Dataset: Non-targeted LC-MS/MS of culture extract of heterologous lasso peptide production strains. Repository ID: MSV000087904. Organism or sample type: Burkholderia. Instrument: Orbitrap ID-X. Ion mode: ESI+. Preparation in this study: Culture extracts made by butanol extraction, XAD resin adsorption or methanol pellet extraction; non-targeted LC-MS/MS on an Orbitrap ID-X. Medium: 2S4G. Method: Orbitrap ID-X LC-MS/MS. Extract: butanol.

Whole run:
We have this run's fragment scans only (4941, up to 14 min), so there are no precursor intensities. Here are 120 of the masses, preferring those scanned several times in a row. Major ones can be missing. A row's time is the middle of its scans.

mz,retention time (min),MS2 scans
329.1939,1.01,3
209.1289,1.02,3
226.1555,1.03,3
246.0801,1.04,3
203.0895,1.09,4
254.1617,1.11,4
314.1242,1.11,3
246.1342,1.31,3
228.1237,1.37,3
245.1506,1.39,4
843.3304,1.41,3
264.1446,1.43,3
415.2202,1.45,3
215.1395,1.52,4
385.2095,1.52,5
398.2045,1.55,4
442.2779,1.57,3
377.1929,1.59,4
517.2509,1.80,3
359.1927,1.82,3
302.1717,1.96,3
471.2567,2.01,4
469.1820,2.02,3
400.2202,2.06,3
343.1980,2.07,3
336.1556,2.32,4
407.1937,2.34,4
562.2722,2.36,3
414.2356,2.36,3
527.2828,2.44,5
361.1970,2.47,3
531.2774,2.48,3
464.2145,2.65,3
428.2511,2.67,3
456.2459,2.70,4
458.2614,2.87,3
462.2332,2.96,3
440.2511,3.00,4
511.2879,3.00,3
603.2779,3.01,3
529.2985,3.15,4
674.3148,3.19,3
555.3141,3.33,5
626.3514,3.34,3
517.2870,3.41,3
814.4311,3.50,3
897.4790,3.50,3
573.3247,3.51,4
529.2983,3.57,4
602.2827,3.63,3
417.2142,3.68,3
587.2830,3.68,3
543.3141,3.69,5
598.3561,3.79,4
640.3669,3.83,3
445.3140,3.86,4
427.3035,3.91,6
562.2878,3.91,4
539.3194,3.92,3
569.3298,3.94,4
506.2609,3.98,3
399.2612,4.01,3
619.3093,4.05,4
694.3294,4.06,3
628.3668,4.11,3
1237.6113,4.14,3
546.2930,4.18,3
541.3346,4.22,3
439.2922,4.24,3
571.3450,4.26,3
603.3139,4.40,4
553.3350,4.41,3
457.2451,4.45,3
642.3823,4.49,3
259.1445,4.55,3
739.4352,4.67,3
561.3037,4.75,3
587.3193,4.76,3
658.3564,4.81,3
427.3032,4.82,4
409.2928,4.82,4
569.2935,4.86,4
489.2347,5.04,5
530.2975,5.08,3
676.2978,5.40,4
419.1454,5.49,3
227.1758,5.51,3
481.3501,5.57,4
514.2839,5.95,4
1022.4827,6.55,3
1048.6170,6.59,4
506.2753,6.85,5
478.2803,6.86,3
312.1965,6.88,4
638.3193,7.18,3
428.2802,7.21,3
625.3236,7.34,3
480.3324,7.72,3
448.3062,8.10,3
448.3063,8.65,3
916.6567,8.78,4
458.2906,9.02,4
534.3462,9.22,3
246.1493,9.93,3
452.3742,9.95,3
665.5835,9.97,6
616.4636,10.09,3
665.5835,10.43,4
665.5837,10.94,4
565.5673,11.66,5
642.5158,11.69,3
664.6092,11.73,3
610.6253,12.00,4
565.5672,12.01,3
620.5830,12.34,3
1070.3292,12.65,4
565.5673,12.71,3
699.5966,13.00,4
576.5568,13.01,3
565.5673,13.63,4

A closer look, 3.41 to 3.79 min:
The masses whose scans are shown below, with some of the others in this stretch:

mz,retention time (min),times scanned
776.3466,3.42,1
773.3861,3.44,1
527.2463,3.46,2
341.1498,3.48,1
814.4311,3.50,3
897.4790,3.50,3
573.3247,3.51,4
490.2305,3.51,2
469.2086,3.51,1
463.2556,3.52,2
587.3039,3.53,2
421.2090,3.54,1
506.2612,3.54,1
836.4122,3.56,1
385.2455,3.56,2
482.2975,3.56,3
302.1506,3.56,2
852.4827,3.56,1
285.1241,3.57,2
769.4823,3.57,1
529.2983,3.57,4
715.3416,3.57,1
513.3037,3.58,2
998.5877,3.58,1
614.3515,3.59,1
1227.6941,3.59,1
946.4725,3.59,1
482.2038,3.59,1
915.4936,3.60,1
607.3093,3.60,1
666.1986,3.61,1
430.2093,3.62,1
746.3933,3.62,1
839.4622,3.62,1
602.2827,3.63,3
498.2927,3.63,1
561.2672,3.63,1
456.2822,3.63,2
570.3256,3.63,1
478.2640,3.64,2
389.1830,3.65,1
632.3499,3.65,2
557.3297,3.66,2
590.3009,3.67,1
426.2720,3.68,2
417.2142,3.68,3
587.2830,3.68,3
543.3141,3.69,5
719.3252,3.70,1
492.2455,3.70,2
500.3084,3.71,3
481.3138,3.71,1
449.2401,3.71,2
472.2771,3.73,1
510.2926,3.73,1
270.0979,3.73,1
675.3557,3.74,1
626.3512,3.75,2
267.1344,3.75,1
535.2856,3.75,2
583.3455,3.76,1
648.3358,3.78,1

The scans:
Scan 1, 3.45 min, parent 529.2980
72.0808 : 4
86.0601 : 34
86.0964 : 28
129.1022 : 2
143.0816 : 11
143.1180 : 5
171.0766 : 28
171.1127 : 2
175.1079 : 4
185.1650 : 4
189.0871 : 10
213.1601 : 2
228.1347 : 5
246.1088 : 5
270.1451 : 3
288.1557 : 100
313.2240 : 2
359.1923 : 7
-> C23H41N6O8+; most likely C23H40N6O8 as [M+H]+. No structure assigned.
Annotated peaks: 86.0601 = C4H8NO+ | 86.0964 = C5H12N+ | 143.0816 = C6H11N2O2+ | 143.1180 = C7H15N2O+ | 171.0766 = C7H11N2O3+ | 175.1079 = C7H15N2O3+ | 189.0871 = C7H13N2O4+ | 228.1347 = C10H18N3O3+ | 246.1088 = C9H16N3O5+ | 288.1557 = C12H22N3O5+ | 359.1923 = C15H27N4O6+

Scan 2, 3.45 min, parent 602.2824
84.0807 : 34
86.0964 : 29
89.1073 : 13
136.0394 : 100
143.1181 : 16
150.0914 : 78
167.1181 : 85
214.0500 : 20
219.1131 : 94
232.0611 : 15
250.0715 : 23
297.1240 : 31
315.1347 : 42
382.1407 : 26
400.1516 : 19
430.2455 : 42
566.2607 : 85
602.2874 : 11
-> C29H40N5O9+; most likely C29H39N5O9 as [M+H]+. No structure assigned.
Annotated peaks: 84.0807 = C5H10N+ | 86.0964 = C5H12N+ | 89.1073 = C4H13N2+ | 136.0394 = C7H6NO2+ | 143.1181 = C7H15N2O+ | 150.0914 = C9H12NO+ | 167.1181 = C9H15N2O+ | 214.0500 = C12H8NO3+ | 219.1131 = C12H15N2O2+ | 250.0715 = C12H12NO5+ | 297.1240 = C17H17N2O3+ | 315.1347 = C17H19N2O4+ | 382.1407 = C20H20N3O5+ | 400.1516 = C20H22N3O6+ | 566.2607 = C29H36N5O7+ | 602.2874 = C29H40N5O9+ (precursor)

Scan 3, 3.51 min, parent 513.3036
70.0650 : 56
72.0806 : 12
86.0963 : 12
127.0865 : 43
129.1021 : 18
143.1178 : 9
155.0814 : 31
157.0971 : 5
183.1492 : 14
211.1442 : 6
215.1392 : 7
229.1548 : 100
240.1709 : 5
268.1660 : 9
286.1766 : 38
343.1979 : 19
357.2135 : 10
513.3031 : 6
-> C23H41N6O7+; most likely C23H40N6O7 as [M+H]+. No structure assigned. Class: Polypeptides.
Annotated peaks: 70.0650 = C4H8N+ | 72.0806 = C4H10N+ | 86.0963 = C5H12N+ | 127.0865 = C6H11N2O+ | 129.1021 = C6H13N2O+ | 143.1178 = C7H15N2O+ | 155.0814 = C7H11N2O2+ | 157.0971 = C7H13N2O2+ | 183.1492 = C10H19N2O+ | 211.1442 = C11H19N2O2+ | 215.1392 = C10H19N2O3+ | 229.1548 = C11H21N2O3+ | 240.1709 = C12H22N3O2+ | 268.1660 = C13H22N3O3+ | 286.1766 = C13H24N3O4+ | 343.1979 = C15H27N4O5+ | 357.2135 = C16H29N4O5+ | 513.3031 = C23H41N6O7+ (precursor)

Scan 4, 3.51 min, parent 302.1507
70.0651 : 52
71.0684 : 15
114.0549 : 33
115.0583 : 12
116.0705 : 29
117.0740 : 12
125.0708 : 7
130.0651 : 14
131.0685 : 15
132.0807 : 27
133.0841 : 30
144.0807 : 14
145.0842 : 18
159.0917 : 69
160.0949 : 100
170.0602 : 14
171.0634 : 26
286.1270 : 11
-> Ion formula C16H20N3O3+; adduct and structure open. Class: Carboxylic acids and derivatives.
Annotated peaks: 70.0651 = C4H8N+ | 114.0549 = C5H8NO2+ | 116.0705 = C5H10NO2+ | 125.0708 = C6H9N2O+ | 130.0651 = C9H8N+ | 132.0807 = C9H10N+ | 144.0807 = C10H10N+ | 159.0917 = C10H11N2+ | 170.0602 = C11H8NO+ | 171.0634 = C6H9N3O3+•

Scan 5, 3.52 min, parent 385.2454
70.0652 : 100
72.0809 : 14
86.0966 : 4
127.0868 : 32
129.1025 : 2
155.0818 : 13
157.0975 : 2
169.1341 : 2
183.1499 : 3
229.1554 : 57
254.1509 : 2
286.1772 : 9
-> C18H33N4O5+; most likely C18H32N4O5 as [M+H]+. No structure assigned. Class: Polypeptides.
Annotated peaks: 70.0652 = C4H8N+ | 72.0809 = C4H10N+ | 127.0868 = C6H11N2O+ | 155.0818 = C7H11N2O2+ | 229.1554 = C11H21N2O3+ | 286.1772 = C13H24N3O4+
Structure candidates for C18H32N4O5 [M+H]+, most likely first: CC(C)CC(NC(=O)C1CCCN1C(=O)CNC(=O)C(N)C(C)C)C(=O)O (in silico), p=4% | CCC(C)C(NC(=O)C1CCCN1C(=O)CNC(=O)C(N)C(C)C)C(=O)O (in silico), p=4% | CCC(C)C(NC(=O)C1CCCN1C(=O)C(NC(=O)CN)C(C)C)C(=O)O (in silico), p=3% | other, p=89%

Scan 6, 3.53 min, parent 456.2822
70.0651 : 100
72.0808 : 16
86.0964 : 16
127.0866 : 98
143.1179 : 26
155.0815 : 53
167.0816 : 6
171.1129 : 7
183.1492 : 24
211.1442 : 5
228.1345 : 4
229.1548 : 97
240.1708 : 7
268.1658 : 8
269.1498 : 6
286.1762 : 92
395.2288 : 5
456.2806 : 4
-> Tentatively CCC(C)C(NC(=O)CNC(=O)C(CC(C)C)NC(=O)C1CCCN1C(=O)CN)C(=O)O or a related isomer (C21H37N5O6, [M+H]+). Class: Polypeptides.
Annotated peaks: 70.0651 = C4H8N+ | 72.0808 = C4H10N+ | 86.0964 = C5H12N+ | 127.0866 = C6H11N2O+ | 143.1179 = C7H15N2O+ | 155.0815 = C7H11N2O2+ | 167.0816 = C8H11N2O2+ | 171.1129 = C8H15N2O2+ | 183.1492 = C10H19N2O+ | 211.1442 = C11H19N2O2+ | 228.1345 = C10H18N3O3+ | 229.1548 = C11H21N2O3+ | 240.1708 = C12H22N3O2+ | 268.1658 = C13H22N3O3+ | 269.1498 = C13H21N2O4+ | 286.1762 = C13H24N3O4+ | 395.2288 = C19H31N4O5+ | 456.2806 = C21H38N5O6+ (precursor)

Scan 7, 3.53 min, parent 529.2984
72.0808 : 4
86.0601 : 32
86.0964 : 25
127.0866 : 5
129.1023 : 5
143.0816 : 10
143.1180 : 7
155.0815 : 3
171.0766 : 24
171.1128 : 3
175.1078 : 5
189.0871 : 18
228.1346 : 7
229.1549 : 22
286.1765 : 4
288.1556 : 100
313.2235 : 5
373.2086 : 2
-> C23H41N6O8+; most likely C23H40N6O8 as [M+H]+. No structure assigned.
Annotated peaks: 86.0601 = C4H8NO+ | 86.0964 = C5H12N+ | 127.0866 = C6H11N2O+ | 129.1023 = C6H13N2O+ | 143.0816 = C6H11N2O2+ | 143.1180 = C7H15N2O+ | 171.0766 = C7H11N2O3+ | 175.1078 = C7H15N2O3+ | 189.0871 = C7H13N2O4+ | 228.1346 = C10H18N3O3+ | 229.1549 = C11H21N2O3+ | 288.1556 = C12H22N3O5+ | 313.2235 = C15H29N4O3+

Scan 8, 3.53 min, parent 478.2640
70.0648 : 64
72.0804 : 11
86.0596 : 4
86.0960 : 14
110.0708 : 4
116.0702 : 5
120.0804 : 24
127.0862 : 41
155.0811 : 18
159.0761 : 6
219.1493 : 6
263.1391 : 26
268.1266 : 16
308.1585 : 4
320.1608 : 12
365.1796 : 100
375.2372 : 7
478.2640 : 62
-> Elutes with scan 6, and together they fit one molecule, C21H37N5O6, as [M+H]+ there and [M+Na]+ here. The ion is then C21H37N5NaO6+.
Annotated peaks: 70.0648 = C4H8N+ | 72.0804 = C4H10N+ | 86.0596 = C4H8NO+ | 86.0960 = C5H12N+ | 116.0702 = C5H10NO2+ | 120.0804 = C8H10N+ | 127.0862 = C6H11N2O+ | 155.0811 = C7H11N2O2+ | 159.0761 = C6H11N2O3+ | 219.1493 = C13H19N2O+ | 263.1391 = C14H19N2O3+ | 268.1266 = C10H19N3NaO4+ | 320.1608 = C16H22N3O4+ | 365.1796 = C15H26N4NaO5+ | 375.2372 = C18H32N4NaO3+ | 478.2640 = C21H37N5NaO6+ (precursor)

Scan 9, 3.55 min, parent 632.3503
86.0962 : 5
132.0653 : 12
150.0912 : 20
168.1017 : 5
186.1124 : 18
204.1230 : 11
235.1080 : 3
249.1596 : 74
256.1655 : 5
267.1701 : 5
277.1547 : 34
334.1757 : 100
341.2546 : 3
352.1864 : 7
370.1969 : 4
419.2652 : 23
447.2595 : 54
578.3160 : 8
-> Small ions: 150.0912 C9H12NO+, 132.0653 C5H10NO3+, 86.0962 C5H12N+.

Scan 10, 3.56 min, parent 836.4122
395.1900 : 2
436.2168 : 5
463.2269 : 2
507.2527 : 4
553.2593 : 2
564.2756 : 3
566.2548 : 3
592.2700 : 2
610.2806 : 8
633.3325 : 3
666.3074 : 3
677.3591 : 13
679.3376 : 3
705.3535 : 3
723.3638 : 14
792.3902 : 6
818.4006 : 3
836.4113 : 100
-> Neutral losses: H2O to 818.4006, C8H13NO5 to 633.3325.

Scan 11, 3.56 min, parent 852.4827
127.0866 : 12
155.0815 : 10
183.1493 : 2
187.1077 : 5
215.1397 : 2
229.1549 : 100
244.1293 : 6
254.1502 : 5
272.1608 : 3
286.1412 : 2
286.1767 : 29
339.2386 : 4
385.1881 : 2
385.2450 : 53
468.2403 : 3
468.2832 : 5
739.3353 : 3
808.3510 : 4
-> Small ions: 155.0815 C7H11N2O2+, 127.0866 C6H11N2O+.

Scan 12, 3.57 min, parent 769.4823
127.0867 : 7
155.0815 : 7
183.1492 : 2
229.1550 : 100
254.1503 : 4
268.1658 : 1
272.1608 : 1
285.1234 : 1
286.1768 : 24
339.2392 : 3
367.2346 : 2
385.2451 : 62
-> Elutes with scan 5, and the two masses fit one molecule, C18H32N4O5, as [M+H]+ there and [2M+H]+ here. The ion is then C36H65N8O10+.
Annotated peaks: 127.0867 = C6H11N2O+ | 155.0815 = C7H11N2O2+ | 229.1550 = C11H21N2O3+ | 254.1503 = C12H20N3O3+

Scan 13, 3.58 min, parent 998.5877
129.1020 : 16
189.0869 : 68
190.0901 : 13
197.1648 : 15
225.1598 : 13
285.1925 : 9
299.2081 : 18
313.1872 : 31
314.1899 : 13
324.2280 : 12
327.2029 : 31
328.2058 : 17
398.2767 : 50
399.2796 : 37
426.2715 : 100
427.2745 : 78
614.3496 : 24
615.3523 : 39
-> Small ions: 129.1020 C6H13N2O+.

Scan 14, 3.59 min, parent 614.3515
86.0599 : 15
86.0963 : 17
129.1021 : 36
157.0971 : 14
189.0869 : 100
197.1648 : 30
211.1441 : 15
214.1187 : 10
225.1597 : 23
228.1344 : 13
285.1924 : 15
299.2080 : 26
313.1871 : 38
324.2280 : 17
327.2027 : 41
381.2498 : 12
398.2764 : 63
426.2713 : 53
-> C27H48N7O9+; most likely C27H47N7O9 as [M+H]+. No structure assigned.
Annotated peaks: 86.0599 = C4H8NO+ | 86.0963 = C5H12N+ | 129.1021 = C6H13N2O+ | 157.0971 = C7H13N2O2+ | 189.0869 = C7H13N2O4+ | 197.1648 = C11H21N2O+ | 211.1441 = C11H19N2O2+ | 214.1187 = C9H16N3O3+ | 225.1597 = C12H21N2O2+ | 228.1344 = C10H18N3O3+ | 285.1924 = C13H25N4O3+ | 299.2080 = C14H27N4O3+ | 324.2280 = C17H30N3O3+

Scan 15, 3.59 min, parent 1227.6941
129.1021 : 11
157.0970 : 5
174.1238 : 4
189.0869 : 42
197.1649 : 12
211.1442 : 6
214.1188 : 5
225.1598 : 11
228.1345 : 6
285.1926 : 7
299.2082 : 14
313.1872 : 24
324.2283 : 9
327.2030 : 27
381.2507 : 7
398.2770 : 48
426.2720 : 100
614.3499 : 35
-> Elutes with scan 14, and the two masses fit one molecule, C27H47N7O9, as [M+H]+ there and [2M+H]+ here. The ion is then C54H95N14O18+.
Annotated peaks: 129.1021 = C6H13N2O+ | 157.0970 = C7H13N2O2+ | 174.1238 = C7H16N3O2+ | 189.0869 = C7H13N2O4+ | 197.1649 = C11H21N2O+ | 211.1442 = C11H19N2O2+ | 214.1188 = C9H16N3O3+ | 225.1598 = C12H21N2O2+ | 228.1345 = C10H18N3O3+ | 285.1926 = C13H25N4O3+ | 299.2082 = C14H27N4O3+ | 313.1872 = C14H25N4O4+ | 324.2283 = C17H30N3O3+

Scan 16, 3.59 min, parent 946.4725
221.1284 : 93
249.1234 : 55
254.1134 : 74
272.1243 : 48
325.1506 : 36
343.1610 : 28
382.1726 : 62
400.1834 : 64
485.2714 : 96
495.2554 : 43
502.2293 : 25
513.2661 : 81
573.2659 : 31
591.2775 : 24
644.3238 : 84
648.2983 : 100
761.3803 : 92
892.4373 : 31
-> No confident match or formula.

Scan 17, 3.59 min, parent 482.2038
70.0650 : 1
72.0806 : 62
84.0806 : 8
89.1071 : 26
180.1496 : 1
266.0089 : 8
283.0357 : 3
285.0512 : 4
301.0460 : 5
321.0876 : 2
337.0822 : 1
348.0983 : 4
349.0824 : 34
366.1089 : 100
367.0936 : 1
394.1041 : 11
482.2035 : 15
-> Tentative composition C24H28N5O6+.
Annotated peaks: 72.0806 = C4H10N+ | 84.0806 = C5H10N+ | 89.1071 = C4H13N2+ | 301.0460 = C14H9N2O6+ | 348.0983 = C19H14N3O4+ | 349.0824 = C19H13N2O5+ | 366.1089 = C19H16N3O5+ | 394.1041 = C20H16N3O6+ | 482.2035 = C24H28N5O6+ (precursor)

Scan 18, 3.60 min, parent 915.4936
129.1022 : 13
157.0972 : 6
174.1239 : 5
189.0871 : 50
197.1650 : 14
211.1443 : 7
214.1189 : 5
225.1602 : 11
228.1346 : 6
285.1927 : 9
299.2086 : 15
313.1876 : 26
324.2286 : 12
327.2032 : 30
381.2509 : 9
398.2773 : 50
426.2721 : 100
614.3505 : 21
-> Small ions: 157.0972 C7H13N2O2+, 129.1022 C6H13N2O+.

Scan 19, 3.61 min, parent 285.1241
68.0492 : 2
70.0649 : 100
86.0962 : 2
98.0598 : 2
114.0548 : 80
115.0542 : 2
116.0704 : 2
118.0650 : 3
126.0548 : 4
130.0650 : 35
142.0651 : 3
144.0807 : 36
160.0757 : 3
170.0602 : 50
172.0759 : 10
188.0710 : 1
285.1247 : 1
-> Ion formula C16H17N2O3+; adduct and structure open. Class: Carboxylic acids and derivatives.
Annotated peaks: 70.0649 = C4H8N+ | 114.0548 = C5H8NO2+ | 130.0650 = C9H8N+ | 144.0807 = C10H10N+ | 170.0602 = C11H8NO+ | 172.0759 = C11H10NO+ | 285.1247 = C16H17N2O3+ (precursor)
Structure candidates for C16H18N2O4 [M+H-H2O]+, most likely first: O=C(O)C1CCCN1C(=O)C(O)Cc1c[nH]c2ccccc12 (in silico), p=13% | other, p=87%

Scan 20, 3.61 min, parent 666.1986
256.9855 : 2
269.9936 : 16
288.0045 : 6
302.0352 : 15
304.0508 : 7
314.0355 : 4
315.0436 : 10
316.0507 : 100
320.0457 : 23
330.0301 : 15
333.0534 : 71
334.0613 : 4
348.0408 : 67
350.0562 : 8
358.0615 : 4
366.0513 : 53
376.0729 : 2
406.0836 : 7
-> Ranked ion formulas (unconfirmed): C21H42NNaO19P+ 0.12; C25H36N3O18+ 0.11.

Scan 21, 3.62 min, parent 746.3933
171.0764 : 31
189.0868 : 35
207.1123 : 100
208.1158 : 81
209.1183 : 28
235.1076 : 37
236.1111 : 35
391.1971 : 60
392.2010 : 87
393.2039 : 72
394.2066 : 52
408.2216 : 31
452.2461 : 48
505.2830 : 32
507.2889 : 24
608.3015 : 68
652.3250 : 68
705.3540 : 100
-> Small ions: 171.0764 C7H11N2O3+.

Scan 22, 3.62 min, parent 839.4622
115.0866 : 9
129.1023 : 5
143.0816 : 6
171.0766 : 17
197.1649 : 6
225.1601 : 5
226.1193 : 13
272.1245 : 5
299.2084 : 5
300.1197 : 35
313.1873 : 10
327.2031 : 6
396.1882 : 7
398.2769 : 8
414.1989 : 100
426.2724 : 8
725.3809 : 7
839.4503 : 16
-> Small ions: 171.0766 C7H11N2O3+, 143.0816 C6H11N2O2+, 115.0866 C5H11N2O+.

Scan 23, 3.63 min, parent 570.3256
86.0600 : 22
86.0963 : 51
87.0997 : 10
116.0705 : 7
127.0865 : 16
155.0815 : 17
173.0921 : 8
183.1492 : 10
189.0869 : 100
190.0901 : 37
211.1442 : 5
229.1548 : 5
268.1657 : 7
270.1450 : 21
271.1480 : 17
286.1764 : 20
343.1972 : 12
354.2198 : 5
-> C25H44N7O8+; most likely C25H43N7O8 as [M+H]+. No structure assigned. A better scan would help confirm this.
Annotated peaks: 86.0600 = C4H8NO+ | 86.0963 = C5H12N+ | 116.0705 = C5H10NO2+ | 127.0865 = C6H11N2O+ | 155.0815 = C7H11N2O2+ | 173.0921 = C7H13N2O3+ | 183.1492 = C10H19N2O+ | 189.0869 = C7H13N2O4+ | 211.1442 = C11H19N2O2+ | 229.1548 = C11H21N2O3+ | 268.1657 = C13H22N3O3+ | 270.1450 = C12H20N3O4+ | 286.1764 = C13H24N3O4+ | 343.1972 = C15H27N4O5+

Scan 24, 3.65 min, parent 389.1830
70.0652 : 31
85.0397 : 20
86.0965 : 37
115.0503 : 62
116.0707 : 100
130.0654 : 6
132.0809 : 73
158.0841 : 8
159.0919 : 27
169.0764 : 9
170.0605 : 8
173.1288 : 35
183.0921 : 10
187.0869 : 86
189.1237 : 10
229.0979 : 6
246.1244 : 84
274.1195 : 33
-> Likely NC(CO)C(=O)NC(Cc1c[nH]c2ccccc12)C(=O)N1CCCC1C(=O)O or a close isomer (C19H24N4O5, [M+H]+). Class: Carboxylic acids and derivatives.
Annotated peaks: 70.0652 = C4H8N+ | 85.0397 = C3H5N2O+ | 86.0965 = C5H12N+ | 115.0503 = C4H7N2O2+ | 116.0707 = C5H10NO2+ | 130.0654 = C9H8N+ | 132.0809 = C9H10N+ | 159.0919 = C10H11N2+ | 169.0764 = C11H9N2+ | 170.0605 = C11H8NO+ | 173.1288 = C8H17N2O2+ | 183.0921 = C12H11N2+ | 187.0869 = C11H11N2O+ | 189.1237 = C8H17N2O3+ | 229.0979 = C13H13N2O2+ | 246.1244 = C13H16N3O2+ | 274.1195 = C14H16N3O3+

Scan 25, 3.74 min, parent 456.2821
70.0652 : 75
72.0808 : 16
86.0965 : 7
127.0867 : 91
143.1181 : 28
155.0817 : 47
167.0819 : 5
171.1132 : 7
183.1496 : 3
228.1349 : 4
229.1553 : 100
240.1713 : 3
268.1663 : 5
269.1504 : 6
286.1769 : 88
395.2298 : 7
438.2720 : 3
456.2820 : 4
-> Tentatively CCC(C)C(NC(=O)CNC(=O)C(CC(C)C)NC(=O)C1CCCN1C(=O)CN)C(=O)O or a related isomer (C21H37N5O6, [M+H]+). Class: Polypeptides.
Annotated peaks: 70.0652 = C4H8N+ | 72.0808 = C4H10N+ | 86.0965 = C5H12N+ | 127.0867 = C6H11N2O+ | 143.1181 = C7H15N2O+ | 155.0817 = C7H11N2O2+ | 167.0819 = C8H11N2O2+ | 171.1132 = C8H15N2O2+ | 228.1349 = C10H18N3O3+ | 229.1553 = C11H21N2O3+ | 268.1663 = C13H22N3O3+ | 269.1504 = C13H21N2O4+ | 286.1769 = C13H24N3O4+ | 395.2298 = C19H31N4O5+ | 456.2820 = C21H38N5O6+ (precursor)

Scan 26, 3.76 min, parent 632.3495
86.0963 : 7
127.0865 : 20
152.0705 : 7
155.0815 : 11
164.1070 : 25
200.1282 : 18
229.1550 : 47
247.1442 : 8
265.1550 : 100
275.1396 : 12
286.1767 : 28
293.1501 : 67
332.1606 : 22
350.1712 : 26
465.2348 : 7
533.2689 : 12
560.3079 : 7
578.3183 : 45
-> Neutral losses: 3 H2O to 578.3183. Small ions: 164.1070 C10H14NO+, 155.0815 C7H11N2O2+, 152.0705 C8H10NO2+, 127.0865 C6H11N2O+, 86.0963 C5H12N+. Ranked ion formulas (unconfirmed): C28H50N5O11+ 0.10.

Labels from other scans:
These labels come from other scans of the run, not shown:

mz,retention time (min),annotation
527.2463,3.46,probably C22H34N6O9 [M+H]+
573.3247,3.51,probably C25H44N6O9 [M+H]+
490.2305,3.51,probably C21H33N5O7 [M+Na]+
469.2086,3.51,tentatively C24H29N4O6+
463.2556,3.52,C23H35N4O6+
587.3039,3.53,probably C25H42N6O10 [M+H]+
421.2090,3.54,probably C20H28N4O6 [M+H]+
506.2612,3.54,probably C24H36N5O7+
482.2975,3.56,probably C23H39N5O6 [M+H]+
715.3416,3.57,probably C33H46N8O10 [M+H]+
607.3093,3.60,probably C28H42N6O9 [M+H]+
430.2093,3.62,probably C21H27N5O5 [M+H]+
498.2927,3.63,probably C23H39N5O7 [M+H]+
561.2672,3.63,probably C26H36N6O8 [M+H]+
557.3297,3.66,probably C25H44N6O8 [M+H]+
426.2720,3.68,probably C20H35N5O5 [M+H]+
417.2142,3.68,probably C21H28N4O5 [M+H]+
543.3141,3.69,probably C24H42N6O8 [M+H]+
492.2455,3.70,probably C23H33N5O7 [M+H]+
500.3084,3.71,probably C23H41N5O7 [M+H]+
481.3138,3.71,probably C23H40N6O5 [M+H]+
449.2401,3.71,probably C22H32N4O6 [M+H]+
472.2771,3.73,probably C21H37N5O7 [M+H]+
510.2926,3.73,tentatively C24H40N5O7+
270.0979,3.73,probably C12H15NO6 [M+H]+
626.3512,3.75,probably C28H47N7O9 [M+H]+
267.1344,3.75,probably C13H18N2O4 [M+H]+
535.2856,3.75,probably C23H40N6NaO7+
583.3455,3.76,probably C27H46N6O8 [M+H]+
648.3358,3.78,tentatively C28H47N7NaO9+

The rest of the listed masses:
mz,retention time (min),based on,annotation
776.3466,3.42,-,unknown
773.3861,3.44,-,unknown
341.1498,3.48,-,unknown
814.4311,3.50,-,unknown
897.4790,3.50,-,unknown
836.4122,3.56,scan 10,unknown
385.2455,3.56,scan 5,probably C18H32N4O5 [M+H]+
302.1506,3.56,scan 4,C16H20N3O3+
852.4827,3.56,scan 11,unknown
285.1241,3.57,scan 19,C16H17N2O3+
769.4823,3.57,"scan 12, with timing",probably [2M+H]+ of the molecule that gives 385.2455 (C18H32N4O5)
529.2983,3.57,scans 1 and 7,probably C23H40N6O8 [M+H]+
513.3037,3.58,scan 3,probably C23H40N6O7 [M+H]+
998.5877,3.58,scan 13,unknown
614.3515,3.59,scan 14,probably C27H47N7O9 [M+H]+
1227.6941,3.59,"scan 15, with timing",probably [2M+H]+ of the molecule that gives 614.3515 (C27H47N7O9)
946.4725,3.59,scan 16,unknown
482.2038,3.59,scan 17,tentatively C24H28N5O6+
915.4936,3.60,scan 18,unknown
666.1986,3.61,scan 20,unknown
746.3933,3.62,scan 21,unknown
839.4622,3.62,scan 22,unknown
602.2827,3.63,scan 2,probably C29H39N5O9 [M+H]+
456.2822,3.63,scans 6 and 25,"tentatively CCC(C)C(NC(=O)CNC(=O)C(CC(C)C)NC(=O)C1CCCN1C(=O)CN)C(=O)O or an isomer, C21H37N5O6 [M+H]+"
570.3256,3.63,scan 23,probably C25H43N7O8 [M+H]+
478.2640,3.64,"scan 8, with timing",probably [M+Na]+ of the molecule that gives 456.2822 (C21H37N5O6)
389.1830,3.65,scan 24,"likely NC(CO)C(=O)NC(Cc1c[nH]c2ccccc12)C(=O)N1CCCC1C(=O)O or an isomer, C19H24N4O5 [M+H]+"
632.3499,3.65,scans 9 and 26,unknown
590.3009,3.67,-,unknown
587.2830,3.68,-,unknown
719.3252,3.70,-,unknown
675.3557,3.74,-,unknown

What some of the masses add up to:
- At 3.56 min, 2 masses probably come from one molecule, C18H32N4O5: 385.2455 [M+H]+ and 769.4823 [2M+H]+.
- At 3.59 min, 2 masses probably come from one molecule, C27H47N7O9: 614.3515 [M+H]+ and 1227.6941 [2M+H]+.
- At 3.63 min, 2 masses probably come from one molecule, tentatively CCC(C)C(NC(=O)CNC(=O)C(CC(C)C)NC(=O)C1CCCN1C(=O)CN)C(=O)O or an isomer (C21H37N5O6): 456.2822 [M+H]+ and 478.2640 [M+Na]+.